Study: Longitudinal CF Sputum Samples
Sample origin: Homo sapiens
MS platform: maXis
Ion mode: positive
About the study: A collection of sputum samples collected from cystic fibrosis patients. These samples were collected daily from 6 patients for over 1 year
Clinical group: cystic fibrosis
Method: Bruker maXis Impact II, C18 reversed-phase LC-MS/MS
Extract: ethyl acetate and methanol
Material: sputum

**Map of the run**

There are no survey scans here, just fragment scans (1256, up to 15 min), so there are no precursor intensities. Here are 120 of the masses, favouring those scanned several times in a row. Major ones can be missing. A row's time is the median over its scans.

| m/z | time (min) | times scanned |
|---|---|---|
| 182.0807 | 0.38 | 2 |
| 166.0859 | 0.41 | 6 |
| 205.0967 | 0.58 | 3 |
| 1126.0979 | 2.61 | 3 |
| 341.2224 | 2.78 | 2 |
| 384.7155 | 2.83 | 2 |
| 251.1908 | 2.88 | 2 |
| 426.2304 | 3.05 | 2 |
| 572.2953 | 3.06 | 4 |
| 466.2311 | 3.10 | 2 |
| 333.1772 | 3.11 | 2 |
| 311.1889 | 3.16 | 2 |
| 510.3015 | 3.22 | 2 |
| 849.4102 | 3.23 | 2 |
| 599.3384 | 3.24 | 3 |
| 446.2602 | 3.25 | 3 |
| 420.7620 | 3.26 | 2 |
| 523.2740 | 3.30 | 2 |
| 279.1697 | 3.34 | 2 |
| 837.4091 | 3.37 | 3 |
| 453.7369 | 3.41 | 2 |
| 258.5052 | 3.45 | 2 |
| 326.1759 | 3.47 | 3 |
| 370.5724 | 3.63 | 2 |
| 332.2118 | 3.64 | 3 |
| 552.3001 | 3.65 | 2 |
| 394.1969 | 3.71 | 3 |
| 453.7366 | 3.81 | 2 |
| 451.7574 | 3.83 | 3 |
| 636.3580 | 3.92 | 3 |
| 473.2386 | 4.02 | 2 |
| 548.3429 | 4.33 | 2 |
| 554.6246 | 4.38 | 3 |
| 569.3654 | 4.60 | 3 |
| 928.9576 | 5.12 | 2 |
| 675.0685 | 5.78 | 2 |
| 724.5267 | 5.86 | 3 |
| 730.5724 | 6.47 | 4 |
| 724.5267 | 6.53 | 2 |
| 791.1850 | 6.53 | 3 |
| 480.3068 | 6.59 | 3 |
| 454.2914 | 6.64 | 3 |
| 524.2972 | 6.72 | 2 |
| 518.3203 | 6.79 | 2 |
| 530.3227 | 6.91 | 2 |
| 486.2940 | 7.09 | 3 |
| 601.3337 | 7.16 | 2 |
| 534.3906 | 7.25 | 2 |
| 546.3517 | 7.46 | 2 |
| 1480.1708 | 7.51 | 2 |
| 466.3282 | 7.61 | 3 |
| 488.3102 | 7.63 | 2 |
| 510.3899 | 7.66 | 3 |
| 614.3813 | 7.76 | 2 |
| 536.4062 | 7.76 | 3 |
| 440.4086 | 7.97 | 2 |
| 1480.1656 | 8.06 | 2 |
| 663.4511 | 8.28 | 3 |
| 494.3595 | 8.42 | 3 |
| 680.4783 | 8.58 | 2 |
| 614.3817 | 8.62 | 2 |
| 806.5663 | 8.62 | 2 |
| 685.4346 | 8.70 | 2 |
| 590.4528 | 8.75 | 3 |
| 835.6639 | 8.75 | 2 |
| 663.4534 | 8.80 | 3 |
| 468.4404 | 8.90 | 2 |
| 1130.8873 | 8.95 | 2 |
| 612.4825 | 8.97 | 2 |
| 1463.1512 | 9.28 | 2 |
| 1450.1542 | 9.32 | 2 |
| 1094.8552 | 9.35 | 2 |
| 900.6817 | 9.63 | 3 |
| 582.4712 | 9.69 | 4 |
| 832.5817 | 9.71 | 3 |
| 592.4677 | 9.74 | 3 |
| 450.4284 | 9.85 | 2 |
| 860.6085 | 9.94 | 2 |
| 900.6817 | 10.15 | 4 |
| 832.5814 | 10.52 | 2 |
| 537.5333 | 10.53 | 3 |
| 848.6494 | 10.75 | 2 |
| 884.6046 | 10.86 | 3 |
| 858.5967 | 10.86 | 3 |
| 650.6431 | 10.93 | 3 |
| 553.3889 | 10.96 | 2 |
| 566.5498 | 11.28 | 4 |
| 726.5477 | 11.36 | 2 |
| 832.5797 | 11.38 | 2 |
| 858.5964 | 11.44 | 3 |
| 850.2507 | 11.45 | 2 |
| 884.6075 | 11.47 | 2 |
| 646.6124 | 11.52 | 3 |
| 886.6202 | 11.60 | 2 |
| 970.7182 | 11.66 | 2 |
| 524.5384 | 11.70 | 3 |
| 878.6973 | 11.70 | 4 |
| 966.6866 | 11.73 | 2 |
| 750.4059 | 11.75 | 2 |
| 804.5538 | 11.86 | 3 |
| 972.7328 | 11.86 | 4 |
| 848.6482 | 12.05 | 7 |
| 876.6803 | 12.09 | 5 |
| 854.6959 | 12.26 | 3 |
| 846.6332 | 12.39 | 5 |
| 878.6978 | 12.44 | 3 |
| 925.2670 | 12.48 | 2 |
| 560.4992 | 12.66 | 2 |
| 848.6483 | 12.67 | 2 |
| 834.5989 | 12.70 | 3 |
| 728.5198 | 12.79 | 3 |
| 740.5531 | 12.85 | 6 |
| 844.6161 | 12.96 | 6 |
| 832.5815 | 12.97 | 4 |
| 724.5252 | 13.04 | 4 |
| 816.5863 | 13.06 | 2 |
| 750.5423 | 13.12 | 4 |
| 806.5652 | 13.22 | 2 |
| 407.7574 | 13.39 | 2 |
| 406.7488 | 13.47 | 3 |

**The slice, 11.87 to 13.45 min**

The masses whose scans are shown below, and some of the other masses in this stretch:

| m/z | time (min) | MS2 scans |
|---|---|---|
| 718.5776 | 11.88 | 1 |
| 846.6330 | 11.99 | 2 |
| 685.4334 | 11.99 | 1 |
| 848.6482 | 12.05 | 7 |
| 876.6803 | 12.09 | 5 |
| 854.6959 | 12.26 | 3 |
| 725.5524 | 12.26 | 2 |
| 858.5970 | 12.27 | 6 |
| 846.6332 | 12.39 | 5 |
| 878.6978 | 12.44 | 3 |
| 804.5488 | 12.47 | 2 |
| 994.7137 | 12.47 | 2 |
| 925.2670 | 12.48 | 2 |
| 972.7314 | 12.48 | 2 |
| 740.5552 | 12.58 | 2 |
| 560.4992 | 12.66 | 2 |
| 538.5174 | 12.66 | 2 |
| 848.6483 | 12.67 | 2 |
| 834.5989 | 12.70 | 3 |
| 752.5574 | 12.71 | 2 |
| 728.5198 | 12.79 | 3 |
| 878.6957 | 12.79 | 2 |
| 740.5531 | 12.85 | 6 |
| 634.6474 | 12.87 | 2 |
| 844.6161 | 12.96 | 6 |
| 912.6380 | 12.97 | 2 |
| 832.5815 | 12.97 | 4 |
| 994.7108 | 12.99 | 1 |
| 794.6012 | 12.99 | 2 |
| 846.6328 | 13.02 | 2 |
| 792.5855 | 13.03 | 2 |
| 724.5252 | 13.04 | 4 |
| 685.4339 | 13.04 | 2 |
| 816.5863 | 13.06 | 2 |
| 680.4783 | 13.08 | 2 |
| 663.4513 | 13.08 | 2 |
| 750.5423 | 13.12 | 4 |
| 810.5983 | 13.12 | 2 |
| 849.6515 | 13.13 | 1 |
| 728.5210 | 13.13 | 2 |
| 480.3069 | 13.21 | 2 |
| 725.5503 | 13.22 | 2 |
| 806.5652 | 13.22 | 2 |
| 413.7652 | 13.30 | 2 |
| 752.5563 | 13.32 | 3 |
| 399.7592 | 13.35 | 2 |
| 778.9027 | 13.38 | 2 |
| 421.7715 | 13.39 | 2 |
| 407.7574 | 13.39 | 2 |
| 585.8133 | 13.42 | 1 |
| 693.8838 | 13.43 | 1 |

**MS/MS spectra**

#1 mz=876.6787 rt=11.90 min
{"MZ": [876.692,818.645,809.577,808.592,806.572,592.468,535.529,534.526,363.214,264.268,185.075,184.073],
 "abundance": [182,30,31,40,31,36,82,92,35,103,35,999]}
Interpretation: Lipid: PC O-44:6 (C52H94NO7P, [M+H]+). Only the total of carbons and double bonds is known.
Peaks:
m/z 876.692 C52H95NO7P+ (precursor)
m/z 264.268 C18H34N+

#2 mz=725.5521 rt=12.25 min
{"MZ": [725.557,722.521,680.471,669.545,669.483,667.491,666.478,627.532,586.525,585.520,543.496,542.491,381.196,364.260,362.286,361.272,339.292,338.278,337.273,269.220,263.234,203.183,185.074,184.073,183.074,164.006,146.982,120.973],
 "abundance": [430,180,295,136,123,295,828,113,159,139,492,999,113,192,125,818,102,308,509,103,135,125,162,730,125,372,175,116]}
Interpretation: Neutral losses: C3H9N to 666.478. No confident formula. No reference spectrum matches.

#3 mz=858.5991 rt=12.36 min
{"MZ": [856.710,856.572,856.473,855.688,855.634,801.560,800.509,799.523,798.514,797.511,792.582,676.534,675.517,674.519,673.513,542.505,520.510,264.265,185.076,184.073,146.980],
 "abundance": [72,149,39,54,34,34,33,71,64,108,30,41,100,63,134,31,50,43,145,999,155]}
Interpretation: Likely formula C50H84NO8P ([M+H]+, ion C50H85NO8P+). Estimated probability 0.92. Class: Glycerophospholipids.
Peaks:
m/z 799.523 C47H76O8P+ (loss of C3H9N)
m/z 673.513 C38H74O7P+

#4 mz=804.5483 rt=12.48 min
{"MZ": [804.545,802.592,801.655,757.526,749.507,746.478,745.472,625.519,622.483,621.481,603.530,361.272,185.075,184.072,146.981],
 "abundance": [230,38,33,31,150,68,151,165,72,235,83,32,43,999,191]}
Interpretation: [M+H]+ of PC 38:7, C46H78NO8P. Estimated probability 0.90.
Peaks:
m/z 804.545 C46H79NO8P+ (precursor)
m/z 749.507 C43H74O8P+ (loss of C3H5N)
m/z 625.519 C41H69O4+

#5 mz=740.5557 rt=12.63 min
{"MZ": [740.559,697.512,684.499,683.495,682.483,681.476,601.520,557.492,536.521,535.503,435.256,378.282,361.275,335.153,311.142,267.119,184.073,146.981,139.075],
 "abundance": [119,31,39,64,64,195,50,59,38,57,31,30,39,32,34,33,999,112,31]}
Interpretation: Ion formula C40H80NNaO7P+; adduct and structure open. Estimated probability 0.93. Class: Glycerophospholipids.
Peaks:
m/z 740.559 C40H80NNaO7P+ (precursor)
m/z 683.495 C37H73NaO7P+ (loss of C3H7N)
m/z 601.520 C39H69O4+
m/z 557.492 C37H65O3+
m/z 535.503 C33H68NaO3+
m/z 146.981 C2H5NaO4P+

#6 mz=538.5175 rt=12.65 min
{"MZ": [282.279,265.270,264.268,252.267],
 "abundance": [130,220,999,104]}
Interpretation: Cer 18:1;O2/16:0, C34H67NO3, [M+H]+; ceramide by its class-specific fragments.
Peaks:
m/z 282.279 C18H36NO+
m/z 264.268 C18H34N+
m/z 252.267 C17H34N+

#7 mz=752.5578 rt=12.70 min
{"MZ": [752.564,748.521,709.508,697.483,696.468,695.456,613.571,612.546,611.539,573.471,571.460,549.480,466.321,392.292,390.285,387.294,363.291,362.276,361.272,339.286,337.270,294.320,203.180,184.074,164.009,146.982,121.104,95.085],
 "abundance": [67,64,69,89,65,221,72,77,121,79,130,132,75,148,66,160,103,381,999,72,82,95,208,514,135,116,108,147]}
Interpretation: Ion formula C43H79NO7P+; adduct and structure open. Estimated probability 0.99. Class: Glycerophospholipids.
Peaks:
m/z 752.564 C43H79NO7P+ (precursor)
m/z 612.546 C37H75NO3P+
m/z 611.539 C41H71O3+
m/z 571.460 C36H61NO4+•
m/z 392.292 C20H43NO4P+
m/z 363.291 C26H37N+•
m/z 361.272 C23H37O3+
m/z 164.009 C4H7NO4P+
m/z 95.085 C7H11+

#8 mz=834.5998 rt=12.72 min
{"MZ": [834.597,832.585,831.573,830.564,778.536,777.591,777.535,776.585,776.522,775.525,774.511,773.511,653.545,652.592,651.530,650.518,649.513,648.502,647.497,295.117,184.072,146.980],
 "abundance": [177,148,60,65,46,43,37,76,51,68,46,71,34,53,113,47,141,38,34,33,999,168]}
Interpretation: [M+H]+ of PC 40:6, C48H84NO8P. Estimated probability 0.92.
Peaks:
m/z 834.597 C48H85NO8P+ (precursor)
m/z 778.536 C44H77NO8P+ (loss of C4H8)
m/z 776.522 C44H75NO8P+ (loss of C4H10)
m/z 775.525 C45H76O8P+ (loss of C3H9N)
m/z 651.530 C36H76O7P+
m/z 649.513 C36H74O7P+

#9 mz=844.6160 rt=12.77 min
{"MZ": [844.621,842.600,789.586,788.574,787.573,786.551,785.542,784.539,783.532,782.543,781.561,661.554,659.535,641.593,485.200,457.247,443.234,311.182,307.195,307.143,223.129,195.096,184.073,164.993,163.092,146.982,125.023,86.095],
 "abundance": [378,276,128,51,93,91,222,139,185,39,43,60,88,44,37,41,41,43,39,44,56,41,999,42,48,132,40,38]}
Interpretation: Ion formula C48H88NNaO7P+; adduct and structure open. Estimated probability 0.96. Class: Glycerophospholipids. Another ion of the same compound would help confirm this.
Peaks:
m/z 844.621 C48H88NNaO7P+ (precursor)
m/z 785.542 C45H79NaO7P+ (loss of C3H9N)
m/z 661.554 C45H73O3+
m/z 307.143 C15H25NaO3P+
m/z 223.129 C11H20NaO3+
m/z 146.982 C2H5NaO4P+

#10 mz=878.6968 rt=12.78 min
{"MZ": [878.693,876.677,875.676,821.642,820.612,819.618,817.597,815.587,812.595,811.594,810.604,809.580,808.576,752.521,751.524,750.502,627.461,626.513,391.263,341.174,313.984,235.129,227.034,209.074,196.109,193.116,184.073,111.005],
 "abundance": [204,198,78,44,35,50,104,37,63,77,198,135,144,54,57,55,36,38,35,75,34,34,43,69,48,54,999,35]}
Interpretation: Level 3: PC O-44:5 | C52H96NO7P | [M+H]+.
Peaks:
m/z 878.693 C52H97NO7P+ (precursor)
m/z 341.174 C21H25O4+
m/z 227.034 C13H7O4+
m/z 196.109 C7H19NO3P+

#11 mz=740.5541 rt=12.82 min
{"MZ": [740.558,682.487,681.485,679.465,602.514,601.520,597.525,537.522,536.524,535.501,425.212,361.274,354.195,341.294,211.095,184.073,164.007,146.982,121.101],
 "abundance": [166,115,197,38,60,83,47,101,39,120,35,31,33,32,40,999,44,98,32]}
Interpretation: Ion formula C40H80NNaO7P+; adduct and structure open. Estimated probability 0.93. Class: Glycerophospholipids.
Peaks:
m/z 740.558 C40H80NNaO7P+ (precursor)
m/z 602.514 C38H68NO4+
m/z 537.522 C35H69O3+
m/z 164.007 C2H8NNaO4P+

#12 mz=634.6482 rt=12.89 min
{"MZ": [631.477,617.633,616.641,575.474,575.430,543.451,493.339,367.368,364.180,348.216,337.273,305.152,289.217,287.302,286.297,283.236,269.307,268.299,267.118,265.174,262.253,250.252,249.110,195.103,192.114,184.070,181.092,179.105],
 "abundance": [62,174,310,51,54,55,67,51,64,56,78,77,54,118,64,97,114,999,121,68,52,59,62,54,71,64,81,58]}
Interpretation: Ion formula C42H84NO2+; adduct and structure open. Estimated probability 0.96.
Peaks:
m/z 268.299 C18H38N+
m/z 262.253 C18H32N+
m/z 250.252 C17H32N+

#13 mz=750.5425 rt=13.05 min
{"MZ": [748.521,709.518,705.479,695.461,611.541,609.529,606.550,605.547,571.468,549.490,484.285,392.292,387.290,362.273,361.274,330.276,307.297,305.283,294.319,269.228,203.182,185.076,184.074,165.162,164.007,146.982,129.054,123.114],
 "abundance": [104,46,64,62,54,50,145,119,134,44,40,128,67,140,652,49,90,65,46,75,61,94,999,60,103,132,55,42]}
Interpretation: Ion formula C43H77NO7P+; adduct and structure open. Estimated probability 0.96. Class: Glycerophospholipids.
Peaks:
m/z 605.547 C39H73O4+
m/z 361.274 C26H35N+•
m/z 305.283 C21H37O+
m/z 129.054 C6H9O3+

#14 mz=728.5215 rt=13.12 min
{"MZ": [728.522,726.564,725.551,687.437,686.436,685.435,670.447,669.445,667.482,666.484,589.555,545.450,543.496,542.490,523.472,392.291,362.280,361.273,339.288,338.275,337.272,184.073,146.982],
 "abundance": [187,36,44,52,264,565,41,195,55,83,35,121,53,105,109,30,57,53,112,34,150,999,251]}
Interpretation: Likely formula C40H74NO8P ([M+H]+, ion C40H75NO8P+). Estimated probability 0.82. Class: Glycerophospholipids. This scan alone may not settle the call.
Peaks:
m/z 728.522 C40H75NO8P+ (precursor)
m/z 669.445 C37H66O8P+ (loss of C3H9N)
m/z 666.484 C38H69NO6P+ (loss of C2H6O2)
m/z 543.496 C33H67O5+
m/z 542.490 C36H64NO2+
m/z 523.472 C33H63O4+
m/z 362.280 C19H41NO3P+
m/z 361.273 C23H37O3+
m/z 339.288 C21H39O3+
m/z 337.272 C21H37O3+

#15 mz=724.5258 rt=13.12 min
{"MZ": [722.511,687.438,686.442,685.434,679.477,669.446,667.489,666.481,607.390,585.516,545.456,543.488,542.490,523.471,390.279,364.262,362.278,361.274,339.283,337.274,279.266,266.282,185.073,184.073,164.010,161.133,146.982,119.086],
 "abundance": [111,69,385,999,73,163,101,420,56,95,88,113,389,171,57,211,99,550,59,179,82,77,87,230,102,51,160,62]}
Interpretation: Best ion formula, uncertain: C41H75NO7P+. This scan alone may not settle the call.

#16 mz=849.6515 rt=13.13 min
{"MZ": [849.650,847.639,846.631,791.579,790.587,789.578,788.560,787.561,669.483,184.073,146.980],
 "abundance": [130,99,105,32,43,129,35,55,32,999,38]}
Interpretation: A weak lead: PC O-42:6, C50H90NO7P, [M+H]+. The selected precursor is its M+1 isotope peak. Estimated probability 0.68.

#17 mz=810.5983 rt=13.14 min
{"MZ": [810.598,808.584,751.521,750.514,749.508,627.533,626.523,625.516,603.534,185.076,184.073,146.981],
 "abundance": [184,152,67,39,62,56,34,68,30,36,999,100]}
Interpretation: Likely formula C46H84NO8P ([M+H]+, ion C46H85NO8P+). Estimated probability 0.94. Class: Glycerophospholipids.
Peaks:
m/z 810.598 C46H85NO8P+ (precursor)
m/z 627.533 C41H71O4+

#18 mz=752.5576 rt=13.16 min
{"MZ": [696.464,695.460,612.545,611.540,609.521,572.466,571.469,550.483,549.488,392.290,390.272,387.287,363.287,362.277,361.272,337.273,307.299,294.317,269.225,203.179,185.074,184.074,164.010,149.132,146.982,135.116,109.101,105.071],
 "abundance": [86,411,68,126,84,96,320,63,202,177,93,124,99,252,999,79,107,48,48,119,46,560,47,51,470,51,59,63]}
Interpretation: Ion formula C43H79NO7P+; adduct and structure open. Estimated probability 0.99. Class: Glycerophospholipids.
Peaks:
m/z 612.545 C37H75NO3P+
m/z 611.540 C41H71O3+
m/z 572.466 C36H62NO4+
m/z 571.469 C37H63O4+
m/z 550.483 C34H64NO4+
m/z 549.488 C35H65O4+
m/z 392.290 C20H43NO4P+
m/z 361.272 C23H37O3+
m/z 337.273 C21H37O3+
m/z 307.299 C21H39O+
m/z 269.225 C20H29+
m/z 203.179 C15H23+
m/z 164.010 C4H7NO4P+
m/z 149.132 C11H17+
m/z 135.116 C10H15+
m/z 109.101 C8H13+

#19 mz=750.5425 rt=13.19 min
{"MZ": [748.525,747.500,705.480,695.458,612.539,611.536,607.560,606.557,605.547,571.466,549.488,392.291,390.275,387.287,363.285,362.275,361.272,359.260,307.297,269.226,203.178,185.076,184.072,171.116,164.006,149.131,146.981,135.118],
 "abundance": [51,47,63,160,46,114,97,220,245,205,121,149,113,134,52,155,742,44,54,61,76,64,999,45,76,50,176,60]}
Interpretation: Best ion formula, uncertain: C43H77NO7P+. Estimated probability 0.81. Class: Glycerophospholipids.
Peaks:
m/z 611.536 C41H71O3+
m/z 606.557 C42H72NO+
m/z 605.547 C39H73O4+
m/z 392.291 C20H43NO4P+
m/z 390.275 C20H41NO4P+
m/z 387.287 C25H39O3+
m/z 361.272 C23H37O3+
m/z 269.226 C20H29+
m/z 203.178 C15H23+
m/z 171.116 C13H15+

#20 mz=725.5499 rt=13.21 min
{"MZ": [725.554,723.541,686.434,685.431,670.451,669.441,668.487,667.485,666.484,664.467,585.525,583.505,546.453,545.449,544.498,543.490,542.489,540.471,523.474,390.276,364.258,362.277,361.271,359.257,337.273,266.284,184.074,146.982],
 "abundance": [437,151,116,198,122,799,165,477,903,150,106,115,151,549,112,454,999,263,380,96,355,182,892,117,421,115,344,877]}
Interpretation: No confident formula. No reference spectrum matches.

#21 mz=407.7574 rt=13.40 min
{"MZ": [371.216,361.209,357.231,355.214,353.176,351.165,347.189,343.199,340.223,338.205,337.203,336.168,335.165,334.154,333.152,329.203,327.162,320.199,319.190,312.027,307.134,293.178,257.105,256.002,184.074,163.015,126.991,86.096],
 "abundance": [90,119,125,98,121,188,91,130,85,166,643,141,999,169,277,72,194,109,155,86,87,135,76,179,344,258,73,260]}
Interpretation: Fragments with one fitting formula: 86.096 C5H12N+. No confident formula. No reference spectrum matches.

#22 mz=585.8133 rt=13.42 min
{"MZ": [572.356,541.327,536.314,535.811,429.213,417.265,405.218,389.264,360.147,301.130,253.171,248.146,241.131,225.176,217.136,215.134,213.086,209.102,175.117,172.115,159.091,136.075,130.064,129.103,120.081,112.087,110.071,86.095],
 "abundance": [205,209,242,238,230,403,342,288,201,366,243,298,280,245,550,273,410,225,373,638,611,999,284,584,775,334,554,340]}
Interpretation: Fragments with one fitting formula: 159.091 C10H11N2+, 136.075 C8H10NO+, 130.064 C9H8N+, 112.087 C5H10N3+, 110.071 C5H8N3+. Commonly read as 159.091 (tryptophan immonium), 136.075 (tyrosine immonium), 130.064 (indole methylene), though other structures fit. No confident formula. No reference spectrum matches.

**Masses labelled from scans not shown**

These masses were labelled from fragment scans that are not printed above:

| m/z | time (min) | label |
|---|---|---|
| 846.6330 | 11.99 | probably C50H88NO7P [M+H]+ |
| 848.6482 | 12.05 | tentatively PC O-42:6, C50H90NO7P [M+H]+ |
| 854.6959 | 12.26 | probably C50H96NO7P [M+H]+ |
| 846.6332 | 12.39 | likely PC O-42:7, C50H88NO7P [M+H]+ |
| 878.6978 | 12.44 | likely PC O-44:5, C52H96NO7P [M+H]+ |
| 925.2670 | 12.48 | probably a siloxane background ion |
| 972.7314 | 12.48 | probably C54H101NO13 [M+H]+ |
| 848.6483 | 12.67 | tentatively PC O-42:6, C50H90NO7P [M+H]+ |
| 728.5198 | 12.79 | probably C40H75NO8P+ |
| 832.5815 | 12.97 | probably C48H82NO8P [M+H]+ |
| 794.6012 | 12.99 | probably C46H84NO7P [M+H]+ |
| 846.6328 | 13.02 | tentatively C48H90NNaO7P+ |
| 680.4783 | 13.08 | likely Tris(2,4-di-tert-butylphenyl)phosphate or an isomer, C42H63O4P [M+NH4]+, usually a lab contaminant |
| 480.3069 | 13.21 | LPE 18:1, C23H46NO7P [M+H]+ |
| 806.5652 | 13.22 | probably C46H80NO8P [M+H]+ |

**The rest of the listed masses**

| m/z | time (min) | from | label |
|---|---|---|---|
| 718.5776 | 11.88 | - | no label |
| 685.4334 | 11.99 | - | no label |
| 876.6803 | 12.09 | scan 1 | PC O-44:6, C52H94NO7P [M+H]+ |
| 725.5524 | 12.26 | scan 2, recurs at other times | no label (perhaps background, or a peak's tail) |
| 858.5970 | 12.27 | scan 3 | probably C50H84NO8P [M+H]+ |
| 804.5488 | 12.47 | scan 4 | PC 38:7, C46H78NO8P [M+H]+ |
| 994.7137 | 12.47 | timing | probably [M+Na]+ of the molecule that gives 972.7314 (C54H101NO13) |
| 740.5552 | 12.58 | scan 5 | C40H80NNaO7P+ |
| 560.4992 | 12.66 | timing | probably [M+Na]+ of the molecule that gives 538.5174 (Cer 18:1;O2/16:0) |
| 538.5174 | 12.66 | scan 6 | Cer 18:1;O2/16:0, C34H67NO3 [M+H]+ |
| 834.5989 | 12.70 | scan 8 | PC 40:6, C48H84NO8P [M+H]+ |
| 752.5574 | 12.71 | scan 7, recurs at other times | C43H79NO7P+ (perhaps background, or a peak's tail) |
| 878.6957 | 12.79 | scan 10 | PC O-44:5, C52H96NO7P [M+H]+ |
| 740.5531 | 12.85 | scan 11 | C40H80NNaO7P+ |
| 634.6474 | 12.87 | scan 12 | C42H84NO2+ |
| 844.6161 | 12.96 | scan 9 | probably C48H88NNaO7P+ |
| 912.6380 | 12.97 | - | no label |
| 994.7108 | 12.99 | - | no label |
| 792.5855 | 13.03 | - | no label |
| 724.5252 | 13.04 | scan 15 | tentatively C41H75NO7P+ |
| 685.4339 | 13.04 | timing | probably [M+Na]+ of the molecule that gives 680.4783 (likely Tris(2,4-di-tert-butylphenyl)phosphate or an isomer), usually a lab contaminant |
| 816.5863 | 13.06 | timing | probably [M+Na]+ of the molecule that gives 794.6012 (C46H84NO7P) |
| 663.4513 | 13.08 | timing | probably [M+H]+ of the molecule that gives 680.4783 (likely Tris(2,4-di-tert-butylphenyl)phosphate or an isomer), usually a lab contaminant |
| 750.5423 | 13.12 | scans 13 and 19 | C43H77NO7P+ |
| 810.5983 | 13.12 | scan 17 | probably C46H84NO8P [M+H]+ |
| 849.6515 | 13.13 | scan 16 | perhaps an isotope peak of C50H91NO7P+ |
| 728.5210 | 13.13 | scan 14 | probably C40H74NO8P [M+H]+ |
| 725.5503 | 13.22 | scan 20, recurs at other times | no label (perhaps background, or a peak's tail) |
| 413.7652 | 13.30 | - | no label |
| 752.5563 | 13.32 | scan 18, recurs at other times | C43H79NO7P+ (perhaps background, or a peak's tail) |
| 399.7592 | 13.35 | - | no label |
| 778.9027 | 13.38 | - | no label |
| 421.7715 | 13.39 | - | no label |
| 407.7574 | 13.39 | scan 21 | no label |
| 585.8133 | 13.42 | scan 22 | no label |
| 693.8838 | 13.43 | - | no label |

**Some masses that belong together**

- At 12.48 min, 2 masses probably come from one molecule, C54H101NO13: 972.7314 [M+H]+ and 994.7137 [M+Na]+.
- At 12.66 min, 2 masses probably come from one molecule, Cer 18:1;O2/16:0 (C34H67NO3): 538.5174 [M+H]+ and 560.4992 [M+Na]+.
- At 12.99 min, 2 masses probably come from one molecule, C46H84NO7P: 794.6012 [M+H]+ and 816.5863 [M+Na]+.
- At 13.08 min, 3 masses probably come from one molecule, likely Tris(2,4-di-tert-butylphenyl)phosphate or an isomer (C42H63O4P), usually a lab contaminant: 680.4783 [M+NH4]+, 663.4513 [M+H]+ and 685.4339 [M+Na]+.